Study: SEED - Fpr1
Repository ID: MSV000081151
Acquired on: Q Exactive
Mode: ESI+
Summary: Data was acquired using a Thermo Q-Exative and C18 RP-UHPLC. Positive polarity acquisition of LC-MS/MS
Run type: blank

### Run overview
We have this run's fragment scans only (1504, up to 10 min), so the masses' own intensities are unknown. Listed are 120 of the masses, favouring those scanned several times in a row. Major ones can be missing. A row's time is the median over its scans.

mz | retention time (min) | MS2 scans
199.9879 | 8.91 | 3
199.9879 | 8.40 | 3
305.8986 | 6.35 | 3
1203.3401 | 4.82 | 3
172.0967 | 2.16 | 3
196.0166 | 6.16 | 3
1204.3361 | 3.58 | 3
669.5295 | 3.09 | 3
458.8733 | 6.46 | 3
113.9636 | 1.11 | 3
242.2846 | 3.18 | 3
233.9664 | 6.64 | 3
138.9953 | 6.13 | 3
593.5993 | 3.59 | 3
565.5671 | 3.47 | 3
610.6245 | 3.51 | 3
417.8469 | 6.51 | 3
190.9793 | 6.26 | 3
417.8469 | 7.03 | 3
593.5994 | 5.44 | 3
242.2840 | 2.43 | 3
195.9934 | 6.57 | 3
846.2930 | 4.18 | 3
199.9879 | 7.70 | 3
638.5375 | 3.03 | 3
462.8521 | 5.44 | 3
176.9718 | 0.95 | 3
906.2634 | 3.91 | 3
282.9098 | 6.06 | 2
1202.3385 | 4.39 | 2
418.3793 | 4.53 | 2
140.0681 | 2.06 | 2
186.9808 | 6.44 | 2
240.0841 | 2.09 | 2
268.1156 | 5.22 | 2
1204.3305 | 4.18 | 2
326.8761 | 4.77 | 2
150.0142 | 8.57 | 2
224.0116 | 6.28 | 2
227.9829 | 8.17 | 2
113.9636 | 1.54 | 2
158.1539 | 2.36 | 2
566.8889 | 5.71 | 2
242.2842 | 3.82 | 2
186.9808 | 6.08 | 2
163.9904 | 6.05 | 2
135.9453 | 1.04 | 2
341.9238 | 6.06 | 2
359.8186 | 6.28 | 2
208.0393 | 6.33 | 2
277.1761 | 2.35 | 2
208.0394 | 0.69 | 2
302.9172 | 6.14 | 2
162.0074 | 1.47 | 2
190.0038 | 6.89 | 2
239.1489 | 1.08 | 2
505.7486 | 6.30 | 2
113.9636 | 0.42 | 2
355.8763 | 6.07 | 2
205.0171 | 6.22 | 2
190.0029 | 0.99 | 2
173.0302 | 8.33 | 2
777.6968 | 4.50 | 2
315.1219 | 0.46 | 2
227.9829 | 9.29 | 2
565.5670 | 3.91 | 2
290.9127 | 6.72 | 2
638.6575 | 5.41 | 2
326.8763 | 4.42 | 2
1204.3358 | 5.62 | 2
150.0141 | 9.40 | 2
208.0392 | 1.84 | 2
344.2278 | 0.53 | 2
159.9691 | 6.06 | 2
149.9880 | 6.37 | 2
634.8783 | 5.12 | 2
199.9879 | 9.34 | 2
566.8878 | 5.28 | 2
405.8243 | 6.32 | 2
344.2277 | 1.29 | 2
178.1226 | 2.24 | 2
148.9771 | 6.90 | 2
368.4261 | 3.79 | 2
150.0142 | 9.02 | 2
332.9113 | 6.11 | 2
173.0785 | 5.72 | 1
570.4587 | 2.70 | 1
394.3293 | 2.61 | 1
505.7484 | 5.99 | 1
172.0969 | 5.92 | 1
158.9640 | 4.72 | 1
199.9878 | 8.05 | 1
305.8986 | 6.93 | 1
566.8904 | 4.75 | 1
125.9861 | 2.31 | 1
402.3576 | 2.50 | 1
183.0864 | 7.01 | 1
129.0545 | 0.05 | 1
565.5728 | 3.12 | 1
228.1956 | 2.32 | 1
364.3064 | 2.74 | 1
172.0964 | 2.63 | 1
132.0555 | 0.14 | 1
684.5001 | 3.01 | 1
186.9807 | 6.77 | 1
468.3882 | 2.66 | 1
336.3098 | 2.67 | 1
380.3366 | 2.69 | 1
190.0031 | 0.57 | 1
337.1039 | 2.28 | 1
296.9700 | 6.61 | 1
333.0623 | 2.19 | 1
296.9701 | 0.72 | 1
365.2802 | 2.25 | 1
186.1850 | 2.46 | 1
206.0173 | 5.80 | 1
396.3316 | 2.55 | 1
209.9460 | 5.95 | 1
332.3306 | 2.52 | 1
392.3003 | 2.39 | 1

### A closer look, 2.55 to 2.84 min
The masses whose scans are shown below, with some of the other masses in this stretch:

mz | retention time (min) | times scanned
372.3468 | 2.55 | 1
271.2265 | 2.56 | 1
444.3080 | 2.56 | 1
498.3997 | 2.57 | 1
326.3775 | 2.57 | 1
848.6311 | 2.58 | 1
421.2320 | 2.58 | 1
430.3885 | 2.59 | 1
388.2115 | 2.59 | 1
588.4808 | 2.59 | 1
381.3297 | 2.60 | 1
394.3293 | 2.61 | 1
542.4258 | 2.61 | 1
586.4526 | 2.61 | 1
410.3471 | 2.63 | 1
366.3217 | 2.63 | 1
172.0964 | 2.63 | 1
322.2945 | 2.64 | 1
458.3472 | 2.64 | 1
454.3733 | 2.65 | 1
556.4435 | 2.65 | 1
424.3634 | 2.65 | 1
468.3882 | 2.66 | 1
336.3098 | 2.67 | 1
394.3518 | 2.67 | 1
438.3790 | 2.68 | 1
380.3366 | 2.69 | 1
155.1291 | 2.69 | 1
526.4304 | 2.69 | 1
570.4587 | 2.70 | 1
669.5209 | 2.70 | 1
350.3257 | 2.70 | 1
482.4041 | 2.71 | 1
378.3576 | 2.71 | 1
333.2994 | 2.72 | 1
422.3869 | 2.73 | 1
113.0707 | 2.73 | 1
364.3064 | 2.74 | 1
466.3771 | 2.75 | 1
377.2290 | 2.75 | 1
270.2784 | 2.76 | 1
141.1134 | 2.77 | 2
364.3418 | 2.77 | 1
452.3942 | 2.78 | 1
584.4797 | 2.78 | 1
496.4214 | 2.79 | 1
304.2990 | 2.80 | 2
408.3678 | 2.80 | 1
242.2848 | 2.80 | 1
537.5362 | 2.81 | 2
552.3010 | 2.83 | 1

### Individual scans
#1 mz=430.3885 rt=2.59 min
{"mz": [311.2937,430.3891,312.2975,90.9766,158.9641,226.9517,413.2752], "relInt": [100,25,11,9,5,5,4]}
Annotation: Tentatively bis(2-hydroxyethyl)-methyl-(2-octadecanoyloxyethyl)azanium, CCCCCCCCCCCCCCCCCC(=O)OCC[N+](C)(CCO)CCO or a related isomer (C25H52NO4, [M]+).
Peaks: m/z 311.2937 C20H39O2+; m/z 430.3891 precursor

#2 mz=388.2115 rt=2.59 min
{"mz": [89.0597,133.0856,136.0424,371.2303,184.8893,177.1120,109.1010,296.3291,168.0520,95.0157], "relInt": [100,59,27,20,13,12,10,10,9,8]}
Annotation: Ion formula probably C22H30NO5+.
Peaks: m/z 109.1010 C8H13+

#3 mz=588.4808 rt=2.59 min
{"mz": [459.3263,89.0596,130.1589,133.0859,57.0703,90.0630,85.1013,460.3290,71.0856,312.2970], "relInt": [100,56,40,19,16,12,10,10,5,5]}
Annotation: Unassigned.

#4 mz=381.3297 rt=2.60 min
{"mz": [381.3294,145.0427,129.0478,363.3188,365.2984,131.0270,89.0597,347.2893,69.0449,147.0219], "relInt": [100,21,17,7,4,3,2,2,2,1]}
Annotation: Mass differences fit H2O to 363.3188.

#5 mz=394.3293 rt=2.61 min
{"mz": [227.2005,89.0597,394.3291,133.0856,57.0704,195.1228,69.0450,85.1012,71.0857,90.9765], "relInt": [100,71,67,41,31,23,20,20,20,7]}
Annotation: Composition C22H45NNaO3+; not identified further. This ion alone may not settle the call.
Peaks: m/z 57.0704 C4H9+; m/z 71.0857 C5H11+; m/z 85.1012 C6H13+; m/z 227.2005 C14H27O2+; m/z 394.3291 precursor

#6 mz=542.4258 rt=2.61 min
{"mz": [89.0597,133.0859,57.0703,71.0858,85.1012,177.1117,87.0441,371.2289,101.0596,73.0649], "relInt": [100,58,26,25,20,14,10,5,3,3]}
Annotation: Tentatively CCCCCCCCCCCOCCOCCOCCOCCOCCOCCOCCOCCO or a related isomer (C27H56O9, [M+NH4]+).
Peaks: m/z 57.0703 C4H9+; m/z 71.0858 C5H11+; m/z 85.1012 C6H13+; m/z 87.0441 C4H7O2+; m/z 89.0597 C4H9O2+; m/z 133.0859 C6H13O3+; m/z 177.1117 C8H17O4+; m/z 371.2289 C16H35O9+

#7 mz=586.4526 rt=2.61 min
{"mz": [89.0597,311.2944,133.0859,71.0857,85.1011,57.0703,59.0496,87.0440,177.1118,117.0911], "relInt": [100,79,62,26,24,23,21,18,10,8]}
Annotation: Ion C29H64NO10+, likely [M+NH4]+ of C29H60O10; structure open.
Ranked candidates for C29H60O10 [M+NH4]+: CCCCCCCCCCCOCCOCCOCCOCCOCCOCCOCCOCCOCCO (0.52); not listed (0.48)
Peaks: m/z 57.0703 C4H9+; m/z 59.0496 C3H7O+; m/z 71.0857 C5H11+; m/z 85.1011 C6H13+; m/z 87.0440 C4H7O2+; m/z 89.0597 C4H9O2+; m/z 117.0911 C6H13O2+; m/z 133.0859 C6H13O3+; m/z 177.1118 C8H17O4+; m/z 311.2944 C20H39O2+

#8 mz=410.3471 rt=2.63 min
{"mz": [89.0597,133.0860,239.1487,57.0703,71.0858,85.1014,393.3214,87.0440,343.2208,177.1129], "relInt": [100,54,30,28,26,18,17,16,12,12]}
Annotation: Tentatively 2-[2-[2-[2-(2-undecoxyethoxy)ethoxy]ethoxy]ethoxy]ethanol, CCCCCCCCCCCOCCOCCOCCOCCOCCO or a related isomer (C21H44O6, [M+NH4]+). Likely class: Organooxygen compounds.
Peaks: m/z 57.0703 C4H9+; m/z 71.0858 C5H11+; m/z 85.1014 C6H13+; m/z 87.0440 C4H7O2+; m/z 239.1487 C10H23O6+; m/z 393.3214 C21H45O6+

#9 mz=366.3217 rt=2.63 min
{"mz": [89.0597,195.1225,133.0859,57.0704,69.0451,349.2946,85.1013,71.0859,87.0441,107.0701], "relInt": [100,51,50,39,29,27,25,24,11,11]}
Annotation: Ion C19H44NO5+, likely [M+NH4]+ of C19H40O5; structure open.
Ranked candidates for C19H40O5 [M+NH4]+: 2-[2-[2-(2-undecoxyethoxy)ethoxy]ethoxy]ethanol, CCCCCCCCCCCOCCOCCOCCOCCO (0.50); 2-[2-[2-[2-(9-methyldecoxy)ethoxy]ethoxy]ethoxy]ethanol, CC(C)CCCCCCCCOCCOCCOCCOCCO (0.04); not listed (0.46)
Peaks: m/z 57.0704 C4H9+; m/z 71.0859 C5H11+; m/z 85.1013 C6H13+; m/z 87.0441 C4H7O2+; m/z 107.0701 C4H11O3+; m/z 195.1225 C8H19O5+; m/z 349.2946 C19H41O5+

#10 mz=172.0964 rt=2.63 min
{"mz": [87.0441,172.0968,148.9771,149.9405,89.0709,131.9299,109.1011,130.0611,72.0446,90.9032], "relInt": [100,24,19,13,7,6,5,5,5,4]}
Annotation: Composition C8H14NO3+; not identified further.
Peaks: m/z 72.0446 C3H6NO+; m/z 87.0441 C4H7O2+; m/z 172.0968 precursor

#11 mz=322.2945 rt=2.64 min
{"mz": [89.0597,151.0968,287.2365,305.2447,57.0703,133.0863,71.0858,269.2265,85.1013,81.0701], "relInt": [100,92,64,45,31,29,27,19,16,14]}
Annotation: Tentatively 2-[2-(2-undecoxyethoxy)ethoxy]ethanol, CCCCCCCCCCCOCCOCCOCCO or a related isomer (C17H36O4, [M+NH4]+). Likely class: Organooxygen compounds. This scan alone may not settle the call.
Peaks: m/z 57.0703 C4H9+; m/z 71.0858 C5H11+; m/z 81.0701 C6H9+; m/z 85.1013 C6H13+; m/z 151.0968 C6H15O4+

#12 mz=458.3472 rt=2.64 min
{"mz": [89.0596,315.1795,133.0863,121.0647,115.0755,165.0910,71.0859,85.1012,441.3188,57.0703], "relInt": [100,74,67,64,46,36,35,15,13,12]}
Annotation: Ion C25H48NO6+, likely [M+NH4]+ of C25H44O6; structure open.
Ranked candidates for C25H44O6 [M+NH4]+: CCCCCCC(C)(C)c1ccc(OCCOCCOCCOCCOCCO)cc1 (0.28); CCCCCCCCCc1ccc(OCCOCCOCCOCCOCCO)cc1 (0.14); not listed (0.58)
Peaks: m/z 57.0703 C4H9+; m/z 71.0859 C5H11+; m/z 85.1012 C6H13+; m/z 115.0755 C6H11O2+; m/z 121.0647 C8H9O+; m/z 165.0910 C10H13O2+; m/z 315.1795 C16H27O6+; m/z 441.3188 C25H45O6+

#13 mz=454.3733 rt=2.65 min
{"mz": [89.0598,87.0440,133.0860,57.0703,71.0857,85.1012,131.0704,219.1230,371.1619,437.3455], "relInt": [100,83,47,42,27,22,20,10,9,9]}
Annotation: Tentatively CCCCCCCCCCCOCCOCCOCCOCCOCCOCCO or a related isomer (C23H48O7, [M+NH4]+).
Peaks: m/z 57.0703 C4H9+; m/z 71.0857 C5H11+; m/z 85.1012 C6H13+; m/z 87.0440 C4H7O2+; m/z 89.0598 C4H9O2+; m/z 131.0704 C6H11O3+; m/z 133.0860 C6H13O3+; m/z 219.1230 C10H19O5+; m/z 437.3455 C23H49O7+

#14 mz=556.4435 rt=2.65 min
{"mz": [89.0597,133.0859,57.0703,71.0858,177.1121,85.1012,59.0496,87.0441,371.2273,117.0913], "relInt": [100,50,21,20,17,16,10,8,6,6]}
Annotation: [M+NH4]+ of C28H58O9; probably Octaethylene glycol monododecyl ether, CCCCCCCCCCCCOCCOCCOCCOCCOCCOCCOCCOCCO or a near isomer. Likely class: Organooxygen compounds.
Peaks: m/z 57.0703 C4H9+; m/z 59.0496 C3H7O+; m/z 71.0858 C5H11+; m/z 85.1012 C6H13+; m/z 87.0441 C4H7O2+; m/z 89.0597 C4H9O2+; m/z 117.0913 C6H13O2+; m/z 133.0859 C6H13O3+; m/z 177.1121 C8H17O4+; m/z 371.2273 C16H35O9+

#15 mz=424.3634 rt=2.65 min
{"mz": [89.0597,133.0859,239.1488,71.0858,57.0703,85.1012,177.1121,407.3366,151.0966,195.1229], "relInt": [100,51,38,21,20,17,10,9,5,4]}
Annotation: Laureth-5, CCCCCCCCCCCCOCCOCCOCCOCCOCCO or a close isomer (C22H46O6, [M+NH4]+). Likely class: Organooxygen compounds.
Ranked candidates for C22H46O6 [M+NH4]+: Laureth-5, CCCCCCCCCCCCOCCOCCOCCOCCOCCO (0.35); CCCCCC(C)CCCCCOCCOCCOCCOCCOCCO (0.07); CCCCCCCCC(C)CCOCCOCCOCCOCCOCCO (0.06); CCCCCCC(C)CCCCOCCOCCOCCOCCOCCO (0.03); not listed (0.49)
Peaks: m/z 57.0703 C4H9+; m/z 71.0858 C5H11+; m/z 85.1012 C6H13+; m/z 151.0966 C6H15O4+; m/z 195.1229 C8H19O5+; m/z 239.1488 C10H23O6+; m/z 407.3366 C22H47O6+

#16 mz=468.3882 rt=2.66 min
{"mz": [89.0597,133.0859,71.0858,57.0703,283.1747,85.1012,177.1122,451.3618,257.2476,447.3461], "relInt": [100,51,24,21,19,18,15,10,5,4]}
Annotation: Tentatively Hexaethylene glycol monododecyl ether, CCCCCCCCCCCCOCCOCCOCCOCCOCCOCCO or a related isomer (C24H50O7, [M+NH4]+). Likely class: Organooxygen compounds.
Peaks: m/z 57.0703 C4H9+; m/z 71.0858 C5H11+; m/z 85.1012 C6H13+; m/z 257.2476 C16H33O2+; m/z 283.1747 C12H27O7+; m/z 451.3618 C24H51O7+

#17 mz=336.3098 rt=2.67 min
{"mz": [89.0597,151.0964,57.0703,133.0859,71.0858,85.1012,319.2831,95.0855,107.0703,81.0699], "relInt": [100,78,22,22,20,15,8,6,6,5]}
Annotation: [M+NH4]+ of C18H38O4; probably Triethylene Glycol Monododecyl Ether, CCCCCCCCCCCCOCCOCCOCCO or a near isomer.
Peaks: m/z 57.0703 C4H9+; m/z 71.0858 C5H11+; m/z 81.0699 C6H9+; m/z 85.1012 C6H13+; m/z 95.0855 C7H11+; m/z 107.0703 C4H11O3+; m/z 151.0964 C6H15O4+; m/z 319.2831 C18H39O4+

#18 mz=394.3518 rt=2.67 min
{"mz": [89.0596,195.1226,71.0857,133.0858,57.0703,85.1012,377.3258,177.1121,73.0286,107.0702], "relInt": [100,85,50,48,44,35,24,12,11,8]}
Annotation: Ion C21H48NO5+, likely [M+NH4]+ of C21H44O5; structure open.
Peaks: m/z 57.0703 C4H9+; m/z 71.0857 C5H11+; m/z 73.0286 C3H5O2+; m/z 85.1012 C6H13+; m/z 107.0702 C4H11O3+; m/z 195.1226 C8H19O5+; m/z 377.3258 C21H45O5+

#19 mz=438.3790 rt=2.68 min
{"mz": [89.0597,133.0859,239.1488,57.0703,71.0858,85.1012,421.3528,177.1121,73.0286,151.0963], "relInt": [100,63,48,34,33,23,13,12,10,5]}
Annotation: Ion C23H52NO6+, likely [M+NH4]+ of C23H48O6; structure open.
Peaks: m/z 57.0703 C4H9+; m/z 71.0858 C5H11+; m/z 73.0286 C3H5O2+; m/z 85.1012 C6H13+; m/z 151.0963 C6H15O4+; m/z 239.1488 C10H23O6+; m/z 421.3528 C23H49O6+

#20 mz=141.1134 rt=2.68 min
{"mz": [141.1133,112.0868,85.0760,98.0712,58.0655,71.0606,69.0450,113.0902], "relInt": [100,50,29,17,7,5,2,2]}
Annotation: C6H12N4, seen as [M+H]+. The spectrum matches Methenamine, C1N2CN3CN(C2)CN1C3 (MSI level 2).
Peaks: m/z 58.0655 C3H8N+; m/z 71.0606 C3H7N2+; m/z 85.0760 C4H9N2+; m/z 98.0712 C4H8N3+; m/z 112.0868 C5H10N3+; m/z 141.1133 precursor

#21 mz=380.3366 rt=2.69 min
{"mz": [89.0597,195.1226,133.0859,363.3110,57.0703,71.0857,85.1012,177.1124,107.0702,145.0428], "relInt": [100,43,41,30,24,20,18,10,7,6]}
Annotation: 3,6,9,12-Tetraoxatetracosan-1-ol, CCCCCCCCCCCCOCCOCCOCCOCCO or a close isomer (C20H42O5, [M+NH4]+).
Ranked candidates for C20H42O5 [M+NH4]+: 3,6,9,12-Tetraoxatetracosan-1-ol, CCCCCCCCCCCCOCCOCCOCCOCCO (0.38); 2-[2-[2-[2-(9-methylundecoxy)ethoxy]ethoxy]ethoxy]ethanol, CCC(C)CCCCCCCCOCCOCCOCCOCCO (0.03); 2-[2-[2-[2-(10-methylundecoxy)ethoxy]ethoxy]ethoxy]ethanol, CC(C)CCCCCCCCCOCCOCCOCCOCCO (0.03); not listed (0.56)
Peaks: m/z 57.0703 C4H9+; m/z 71.0857 C5H11+; m/z 85.1012 C6H13+; m/z 107.0702 C4H11O3+; m/z 195.1226 C8H19O5+; m/z 363.3110 C20H43O5+

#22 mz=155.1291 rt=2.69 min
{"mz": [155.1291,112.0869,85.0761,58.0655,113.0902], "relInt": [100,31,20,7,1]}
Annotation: Tentatively 1,3,6,8-tetrazatricyclo[4.3.1.13,8]undecane, C1CN2CN3CN1CN(C2)C3 or a related isomer (C7H14N4, [M+H]+).
Ranked candidates: 1,3,6,8-tetrazatricyclo[4.3.1.13,8]undecane, C1CN2CN3CN1CN(C2)C3 as [M+H]+ (0.39); 2-methyl-1,3,5,7-tetrazatricyclo[3.3.1.13,7]decane, CC1N2CN3CN(C2)CN1C3 as [M+H]+ (0.08); 1-methyl-3,5,7-triaza-1-azoniatricyclo[3.3.1.13,7]decane, C[N+]12CN3CN(CN(C3)C1)C2 as [M]+ (0.05); not listed (0.48)
Peaks: m/z 58.0655 C3H8N+; m/z 85.0761 C4H9N2+; m/z 112.0869 C5H10N3+; m/z 155.1291 precursor

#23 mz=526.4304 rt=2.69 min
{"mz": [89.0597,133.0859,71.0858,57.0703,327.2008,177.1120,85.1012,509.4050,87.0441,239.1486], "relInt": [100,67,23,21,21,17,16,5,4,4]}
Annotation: Tentatively CCCCCCCCCCCCCOCCOCCOCCOCCOCCOCCOCCO or a related isomer (C27H56O8, [M+NH4]+).
Peaks: m/z 57.0703 C4H9+; m/z 71.0858 C5H11+; m/z 85.1012 C6H13+; m/z 87.0441 C4H7O2+; m/z 327.2008 C14H31O8+; m/z 509.4050 C27H57O8+

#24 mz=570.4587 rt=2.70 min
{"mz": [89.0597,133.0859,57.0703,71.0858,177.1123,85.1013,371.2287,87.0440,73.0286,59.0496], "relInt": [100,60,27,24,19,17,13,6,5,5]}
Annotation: Tentatively CCCCCCCCCCCCCOCCOCCOCCOCCOCCOCCOCCOCCO or a related isomer (C29H60O9, [M+NH4]+).
Peaks: m/z 57.0703 C4H9+; m/z 59.0496 C3H7O+; m/z 71.0858 C5H11+; m/z 73.0286 C3H5O2+; m/z 85.1013 C6H13+; m/z 87.0440 C4H7O2+; m/z 89.0597 C4H9O2+; m/z 133.0859 C6H13O3+; m/z 177.1123 C8H17O4+; m/z 371.2287 C16H35O9+

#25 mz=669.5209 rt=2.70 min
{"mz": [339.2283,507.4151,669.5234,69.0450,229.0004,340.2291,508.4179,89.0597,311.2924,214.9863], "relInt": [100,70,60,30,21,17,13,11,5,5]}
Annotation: Unknown.

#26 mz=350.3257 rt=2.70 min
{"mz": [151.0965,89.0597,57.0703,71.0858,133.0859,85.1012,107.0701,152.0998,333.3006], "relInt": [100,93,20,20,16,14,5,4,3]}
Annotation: Tentatively 2-[2-(2-tridecoxyethoxy)ethoxy]ethanol, CCCCCCCCCCCCCOCCOCCOCCO or a related isomer (C19H40O4, [M+NH4]+).
Peaks: m/z 57.0703 C4H9+; m/z 71.0858 C5H11+; m/z 85.1012 C6H13+; m/z 107.0701 C4H11O3+; m/z 151.0965 C6H15O4+

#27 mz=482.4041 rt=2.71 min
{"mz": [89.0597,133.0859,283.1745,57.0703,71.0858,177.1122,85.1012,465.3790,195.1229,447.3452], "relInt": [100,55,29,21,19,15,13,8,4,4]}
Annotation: Ion C25H56NO7+, likely [M+NH4]+ of C25H52O7; structure open. Likely class: Organooxygen compounds.
Peaks: m/z 57.0703 C4H9+; m/z 71.0858 C5H11+; m/z 85.1012 C6H13+; m/z 195.1229 C8H19O5+; m/z 283.1745 C12H27O7+; m/z 465.3790 C25H53O7+

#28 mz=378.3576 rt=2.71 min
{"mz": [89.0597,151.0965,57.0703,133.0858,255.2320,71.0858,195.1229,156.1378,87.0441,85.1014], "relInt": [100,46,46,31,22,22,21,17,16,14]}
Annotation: Tentatively 2-[2-(2-pentadecoxyethoxy)ethoxy]ethanol, CCCCCCCCCCCCCCCOCCOCCOCCO or a related isomer (C21H44O4, [M+NH4]+).
Peaks: m/z 57.0703 C4H9+; m/z 71.0858 C5H11+; m/z 85.1014 C6H13+; m/z 87.0441 C4H7O2+; m/z 151.0965 C6H15O4+; m/z 156.1378 C9H18NO+

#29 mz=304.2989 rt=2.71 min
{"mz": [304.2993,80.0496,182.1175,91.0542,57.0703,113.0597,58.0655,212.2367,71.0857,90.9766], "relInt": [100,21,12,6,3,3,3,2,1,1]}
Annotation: Tentatively Benzododecinium, CCCCCCCCCCCC[N+](C)(C)Cc1ccccc1 or a related isomer (C21H38N, [M]+).
Ranked candidates for C21H38N [M]+: Benzododecinium, CCCCCCCCCCCC[N+](C)(C)Cc1ccccc1 (0.49); Cetylpyridinium, CCCCCCCCCCCCCCCC[n+]1ccccc1 (0.10); not listed (0.41)
Peaks: m/z 57.0703 C4H9+; m/z 58.0655 C3H8N+; m/z 71.0857 C5H11+; m/z 80.0496 C5H6N+; m/z 91.0542 C7H7+; m/z 212.2367 C14H30N+; m/z 304.2993 precursor

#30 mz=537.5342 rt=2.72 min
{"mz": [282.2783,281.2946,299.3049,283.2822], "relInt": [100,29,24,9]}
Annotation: Tentatively N-[2-(hexadecanoylamino)ethyl]hexadecanamide, CCCCCCCCCCCCCCCC(=O)NCCNC(=O)CCCCCCCCCCCCCCC or a related isomer (C34H68N2O2, [M+H]+).
Ranked candidates for C34H68N2O2 [M+H]+: N-[2-(hexadecanoylamino)ethyl]hexadecanamide, CCCCCCCCCCCCCCCC(=O)NCCNC(=O)CCCCCCCCCCCCCCC (0.40); not listed (0.60)
Peaks: m/z 281.2946 C18H37N2+; m/z 282.2783 C18H36NO+; m/z 299.3049 C18H39N2O+

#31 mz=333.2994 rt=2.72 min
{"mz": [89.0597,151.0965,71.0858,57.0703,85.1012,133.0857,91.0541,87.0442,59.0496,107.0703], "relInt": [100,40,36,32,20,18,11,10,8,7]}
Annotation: Appears at about the same time as scan 26, and the two masses fit one molecule, C19H40O4, as [M+NH4]+ there and [M+H]+ here. Tentatively 2-[2-(2-tridecoxyethoxy)ethoxy]ethanol, CCCCCCCCCCCCCOCCOCCOCCO or a related isomer (C19H40O4, [M+H]+).
Ranked candidates for C19H40O4 [M+H]+: 2-[2-(2-tridecoxyethoxy)ethoxy]ethanol, CCCCCCCCCCCCCOCCOCCOCCO (0.37); 2-[2-[2-(11-methyldodecoxy)ethoxy]ethoxy]ethanol, CC(C)CCCCCCCCCCOCCOCCOCCO (0.04); not listed (0.59)
Peaks: m/z 57.0703 C4H9+; m/z 59.0496 C3H7O+; m/z 71.0858 C5H11+; m/z 85.1012 C6H13+; m/z 87.0442 C4H7O2+; m/z 91.0541 C7H7+; m/z 107.0703 C4H11O3+; m/z 151.0965 C6H15O4+

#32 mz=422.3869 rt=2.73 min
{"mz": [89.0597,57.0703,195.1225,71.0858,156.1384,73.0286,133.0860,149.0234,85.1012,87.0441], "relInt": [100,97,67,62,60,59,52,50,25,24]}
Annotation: Ion formula probably C23H52NO5+. This scan alone may not settle the call.
Peaks: m/z 57.0703 C4H9+; m/z 71.0858 C5H11+; m/z 73.0286 C3H5O2+; m/z 85.1012 C6H13+; m/z 87.0441 C4H7O2+; m/z 156.1384 C9H18NO+; m/z 195.1225 C8H19O5+

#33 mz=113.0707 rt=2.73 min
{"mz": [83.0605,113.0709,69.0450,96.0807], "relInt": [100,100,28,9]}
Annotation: Composition C5H9N2O+; not identified further.
Ranked candidates for C5H8N2O [M+H]+: 2H-pyrimidin-1-ylmethanol, OCN1C=CC=NC1 (0.12); N#CCCN1COC1 (in silico) (0.03); not listed (0.85)
Peaks: m/z 69.0450 C3H5N2+; m/z 83.0605 C4H7N2+; m/z 113.0709 precursor

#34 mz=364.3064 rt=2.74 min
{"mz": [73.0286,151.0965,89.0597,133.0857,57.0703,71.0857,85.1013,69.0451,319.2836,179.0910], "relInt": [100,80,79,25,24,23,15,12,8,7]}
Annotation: [M+NH4]+ of C19H38O5; probably 2-[2-(2-dodecoxyethoxy)ethoxy]ethyl formate, CCCCCCCCCCCCOCCOCCOCCOC=O or a near isomer. Likely class: Carboxylic acids and derivatives.
Peaks: m/z 57.0703 C4H9+; m/z 71.0857 C5H11+; m/z 73.0286 C3H5O2+; m/z 85.1013 C6H13+; m/z 151.0965 C6H15O4+; m/z 179.0910 C7H15O5+; m/z 319.2836 C18H39O4+

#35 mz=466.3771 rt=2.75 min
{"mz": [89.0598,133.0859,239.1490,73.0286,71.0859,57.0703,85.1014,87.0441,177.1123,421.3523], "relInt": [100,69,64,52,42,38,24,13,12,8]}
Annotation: Ion C24H52NO7+, likely [M+NH4]+ of C24H48O7; structure open.
Ranked candidates for C24H48O7 [M+NH4]+: CCCCCCCCCCCCCC(=O)OCCOCCOCCOCCOCCO (0.07); CCCCCCCCCCCCCOCCOCCOCCOCCOCCOC=O (in silico) (0.07); CCCCCCCCCCCCOCCOCCOCCOCCOCCOC(C)=O (0.04); not listed (0.82)
Peaks: m/z 57.0703 C4H9+; m/z 71.0859 C5H11+; m/z 73.0286 C3H5O2+; m/z 85.1014 C6H13+; m/z 87.0441 C4H7O2+; m/z 239.1490 C10H23O6+; m/z 421.3523 C23H49O6+

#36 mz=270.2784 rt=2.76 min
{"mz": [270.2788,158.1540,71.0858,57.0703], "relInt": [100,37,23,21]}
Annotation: Ion C17H36NO+, likely [M+H]+ of C17H35NO; structure open.
Ranked candidates for C17H35NO [M+H]+: N,N-bis(2-ethylhexyl)formamide, CCCCC(CC)CN(C=O)CC(CC)CCCC (0.28); N,N-dioctylformamide, CCCCCCCCN(C=O)CCCCCCCC (0.06); N-octylnonanamide, CCCCCCCCNC(=O)CCCCCCCC (0.04); not listed (0.62)
Peaks: m/z 57.0703 C4H9+; m/z 71.0858 C5H11+; m/z 158.1540 C9H20NO+; m/z 270.2788 precursor

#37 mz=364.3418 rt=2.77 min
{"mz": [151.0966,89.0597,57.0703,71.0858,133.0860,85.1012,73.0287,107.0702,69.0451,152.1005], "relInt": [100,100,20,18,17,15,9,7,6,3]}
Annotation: [M+NH4]+ of C20H42O4; probably 2-[2-(2-tetradecoxyethoxy)ethoxy]ethanol, CCCCCCCCCCCCCCOCCOCCOCCO or a near isomer. Likely class: Organooxygen compounds.
Peaks: m/z 57.0703 C4H9+; m/z 71.0858 C5H11+; m/z 73.0287 C3H5O2+; m/z 85.1012 C6H13+; m/z 107.0702 C4H11O3+; m/z 151.0966 C6H15O4+

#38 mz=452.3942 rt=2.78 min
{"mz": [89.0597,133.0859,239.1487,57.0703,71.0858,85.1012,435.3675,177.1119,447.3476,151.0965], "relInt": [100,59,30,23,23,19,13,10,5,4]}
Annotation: [M+NH4]+ of C24H50O6; probably CCCCCCCCCCCCCCOCCOCCOCCOCCOCCO or a near isomer.
Peaks: m/z 57.0703 C4H9+; m/z 71.0858 C5H11+; m/z 85.1012 C6H13+; m/z 151.0965 C6H15O4+; m/z 239.1487 C10H23O6+; m/z 435.3675 C24H51O6+

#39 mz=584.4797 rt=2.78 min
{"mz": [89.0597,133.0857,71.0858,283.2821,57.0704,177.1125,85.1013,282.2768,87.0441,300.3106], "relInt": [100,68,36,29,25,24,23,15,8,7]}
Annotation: Unknown.

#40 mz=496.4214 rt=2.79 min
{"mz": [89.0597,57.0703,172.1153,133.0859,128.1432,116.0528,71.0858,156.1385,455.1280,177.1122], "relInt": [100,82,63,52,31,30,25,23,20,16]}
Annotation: Composition C26H58NO7+; not identified further.
Peaks: m/z 57.0703 C4H9+; m/z 71.0858 C5H11+; m/z 156.1385 C9H18NO+

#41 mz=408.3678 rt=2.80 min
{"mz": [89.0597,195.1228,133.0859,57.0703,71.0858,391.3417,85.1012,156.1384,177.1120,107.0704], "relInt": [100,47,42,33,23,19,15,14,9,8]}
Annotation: Tentatively 2-[2-[2-(2-tetradecoxyethoxy)ethoxy]ethoxy]ethanol, CCCCCCCCCCCCCCOCCOCCOCCOCCO or a related isomer (C22H46O5, [M+NH4]+).
Peaks: m/z 57.0703 C4H9+; m/z 71.0858 C5H11+; m/z 85.1012 C6H13+; m/z 107.0704 C4H11O3+; m/z 156.1384 C9H18NO+; m/z 195.1228 C8H19O5+; m/z 391.3417 C22H47O5+

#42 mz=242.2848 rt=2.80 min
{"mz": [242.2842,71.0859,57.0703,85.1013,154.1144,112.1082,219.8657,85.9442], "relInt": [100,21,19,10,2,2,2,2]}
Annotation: Composition C16H36N+; not identified further.
Peaks: m/z 57.0703 C4H9+; m/z 71.0859 C5H11+; m/z 85.1013 C6H13+; m/z 242.2842 precursor

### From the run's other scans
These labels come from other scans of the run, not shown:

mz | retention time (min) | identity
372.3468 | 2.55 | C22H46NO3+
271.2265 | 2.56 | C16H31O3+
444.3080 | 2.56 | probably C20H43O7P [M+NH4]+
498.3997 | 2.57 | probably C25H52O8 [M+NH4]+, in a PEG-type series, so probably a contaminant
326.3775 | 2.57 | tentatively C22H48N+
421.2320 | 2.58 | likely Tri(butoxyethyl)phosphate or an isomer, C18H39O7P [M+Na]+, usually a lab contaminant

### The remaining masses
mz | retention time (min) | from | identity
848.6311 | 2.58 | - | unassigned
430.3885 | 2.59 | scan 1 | tentatively bis(2-hydroxyethyl)-methyl-(2-octadecanoyloxyethyl)azanium or an isomer, C25H52NO4 [M]+, usually a lab contaminant
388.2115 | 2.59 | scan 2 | tentatively C22H30NO5+
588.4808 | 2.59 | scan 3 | unassigned
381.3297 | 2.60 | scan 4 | unassigned
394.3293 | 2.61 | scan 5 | probably C22H45NNaO3+
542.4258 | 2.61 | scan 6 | tentatively CCCCCCCCCCCOCCOCCOCCOCCOCCOCCOCCOCCO or an isomer, C27H56O9 [M+NH4]+, usually a lab contaminant
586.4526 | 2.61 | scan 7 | probably C29H60O10 [M+NH4]+, in a PEG-type series, so probably a contaminant
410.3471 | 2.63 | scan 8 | tentatively 2-[2-[2-[2-(2-undecoxyethoxy)ethoxy]ethoxy]ethoxy]ethanol or an isomer, C21H44O6 [M+NH4]+, usually a lab contaminant
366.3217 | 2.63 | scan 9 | probably C19H40O5 [M+NH4]+, in a PEG-type series, so probably a contaminant
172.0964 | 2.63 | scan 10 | C8H14NO3+
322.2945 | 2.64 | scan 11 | tentatively 2-[2-(2-undecoxyethoxy)ethoxy]ethanol or an isomer, C17H36O4 [M+NH4]+, usually a lab contaminant
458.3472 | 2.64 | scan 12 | probably C25H44O6 [M+NH4]+
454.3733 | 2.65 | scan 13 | tentatively CCCCCCCCCCCOCCOCCOCCOCCOCCOCCO or an isomer, C23H48O7 [M+NH4]+, usually a lab contaminant
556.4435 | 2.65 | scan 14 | likely Octaethylene glycol monododecyl ether or an isomer, C28H58O9 [M+NH4]+, usually a lab contaminant
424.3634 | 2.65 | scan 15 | Laureth-5 or an isomer, C22H46O6 [M+NH4]+, usually a lab contaminant
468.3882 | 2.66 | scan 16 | tentatively Hexaethylene glycol monododecyl ether or an isomer, C24H50O7 [M+NH4]+, usually a lab contaminant
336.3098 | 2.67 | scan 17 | likely Triethylene Glycol Monododecyl Ether or an isomer, C18H38O4 [M+NH4]+, usually a lab contaminant
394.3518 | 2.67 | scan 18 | probably C21H44O5 [M+NH4]+, in a PEG-type series, so probably a contaminant
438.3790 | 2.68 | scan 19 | probably C23H48O6 [M+NH4]+, in a PEG-type series, so probably a contaminant
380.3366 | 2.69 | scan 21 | 3,6,9,12-Tetraoxatetracosan-1-ol or an isomer, C20H42O5 [M+NH4]+, usually a lab contaminant
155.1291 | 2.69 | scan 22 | tentatively 1,3,6,8-tetrazatricyclo[4.3.1.13,8]undecane or an isomer, C7H14N4 [M+H]+, usually a lab contaminant
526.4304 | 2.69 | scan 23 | tentatively CCCCCCCCCCCCCOCCOCCOCCOCCOCCOCCOCCO or an isomer, C27H56O8 [M+NH4]+, usually a lab contaminant
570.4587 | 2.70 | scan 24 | tentatively CCCCCCCCCCCCCOCCOCCOCCOCCOCCOCCOCCOCCO or an isomer, C29H60O9 [M+NH4]+, usually a lab contaminant
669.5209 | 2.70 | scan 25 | unassigned
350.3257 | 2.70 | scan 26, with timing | probably [M+NH4]+ of the molecule that gives 333.2994 (tentatively 2-[2-(2-tridecoxyethoxy)ethoxy]ethanol or an isomer), usually a lab contaminant
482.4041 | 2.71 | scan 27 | probably C25H52O7 [M+NH4]+, in a PEG-type series, so probably a contaminant
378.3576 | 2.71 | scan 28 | tentatively 2-[2-(2-pentadecoxyethoxy)ethoxy]ethanol or an isomer, C21H44O4 [M+NH4]+, usually a lab contaminant
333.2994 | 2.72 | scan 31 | tentatively 2-[2-(2-tridecoxyethoxy)ethoxy]ethanol or an isomer, C19H40O4 [M+H]+, usually a lab contaminant
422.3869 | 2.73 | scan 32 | tentatively C23H52NO5+
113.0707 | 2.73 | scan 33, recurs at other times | C5H9N2O+ (perhaps background, or a peak's tail)
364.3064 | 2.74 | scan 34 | likely 2-[2-(2-dodecoxyethoxy)ethoxy]ethyl formate or an isomer, C19H38O5 [M+NH4]+, usually a lab contaminant
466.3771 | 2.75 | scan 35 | probably C24H48O7 [M+NH4]+
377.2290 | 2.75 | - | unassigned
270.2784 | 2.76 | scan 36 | probably C17H35NO [M+H]+
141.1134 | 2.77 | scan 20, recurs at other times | putatively Methenamine, C6H12N4 [M+H]+, usually a lab contaminant (perhaps background, or a peak's tail)
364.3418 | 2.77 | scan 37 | likely 2-[2-(2-tetradecoxyethoxy)ethoxy]ethanol or an isomer, C20H42O4 [M+NH4]+, usually a lab contaminant
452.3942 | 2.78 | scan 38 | likely CCCCCCCCCCCCCCOCCOCCOCCOCCOCCO or an isomer, C24H50O6 [M+NH4]+, usually a lab contaminant
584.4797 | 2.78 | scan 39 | unassigned
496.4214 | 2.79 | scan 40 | C26H58NO7+
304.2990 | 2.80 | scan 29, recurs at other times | tentatively Benzododecinium or an isomer, C21H38N [M]+, usually a lab contaminant (perhaps background, or a peak's tail)
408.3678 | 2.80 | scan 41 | tentatively 2-[2-[2-(2-tetradecoxyethoxy)ethoxy]ethoxy]ethanol or an isomer, C22H46O5 [M+NH4]+, usually a lab contaminant
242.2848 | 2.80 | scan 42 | C16H36N+
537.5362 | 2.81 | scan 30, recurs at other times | tentatively N-[2-(hexadecanoylamino)ethyl]hexadecanamide or an isomer, C34H68N2O2 [M+H]+, usually a lab contaminant (perhaps background, or a peak's tail)
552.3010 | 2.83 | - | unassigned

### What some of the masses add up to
- At 2.72 min, 2 masses probably come from one molecule, tentatively 2-[2-(2-tridecoxyethoxy)ethoxy]ethanol or an isomer (C19H40O4), usually a lab contaminant: 333.2994 [M+H]+ and 350.3257 [M+NH4]+.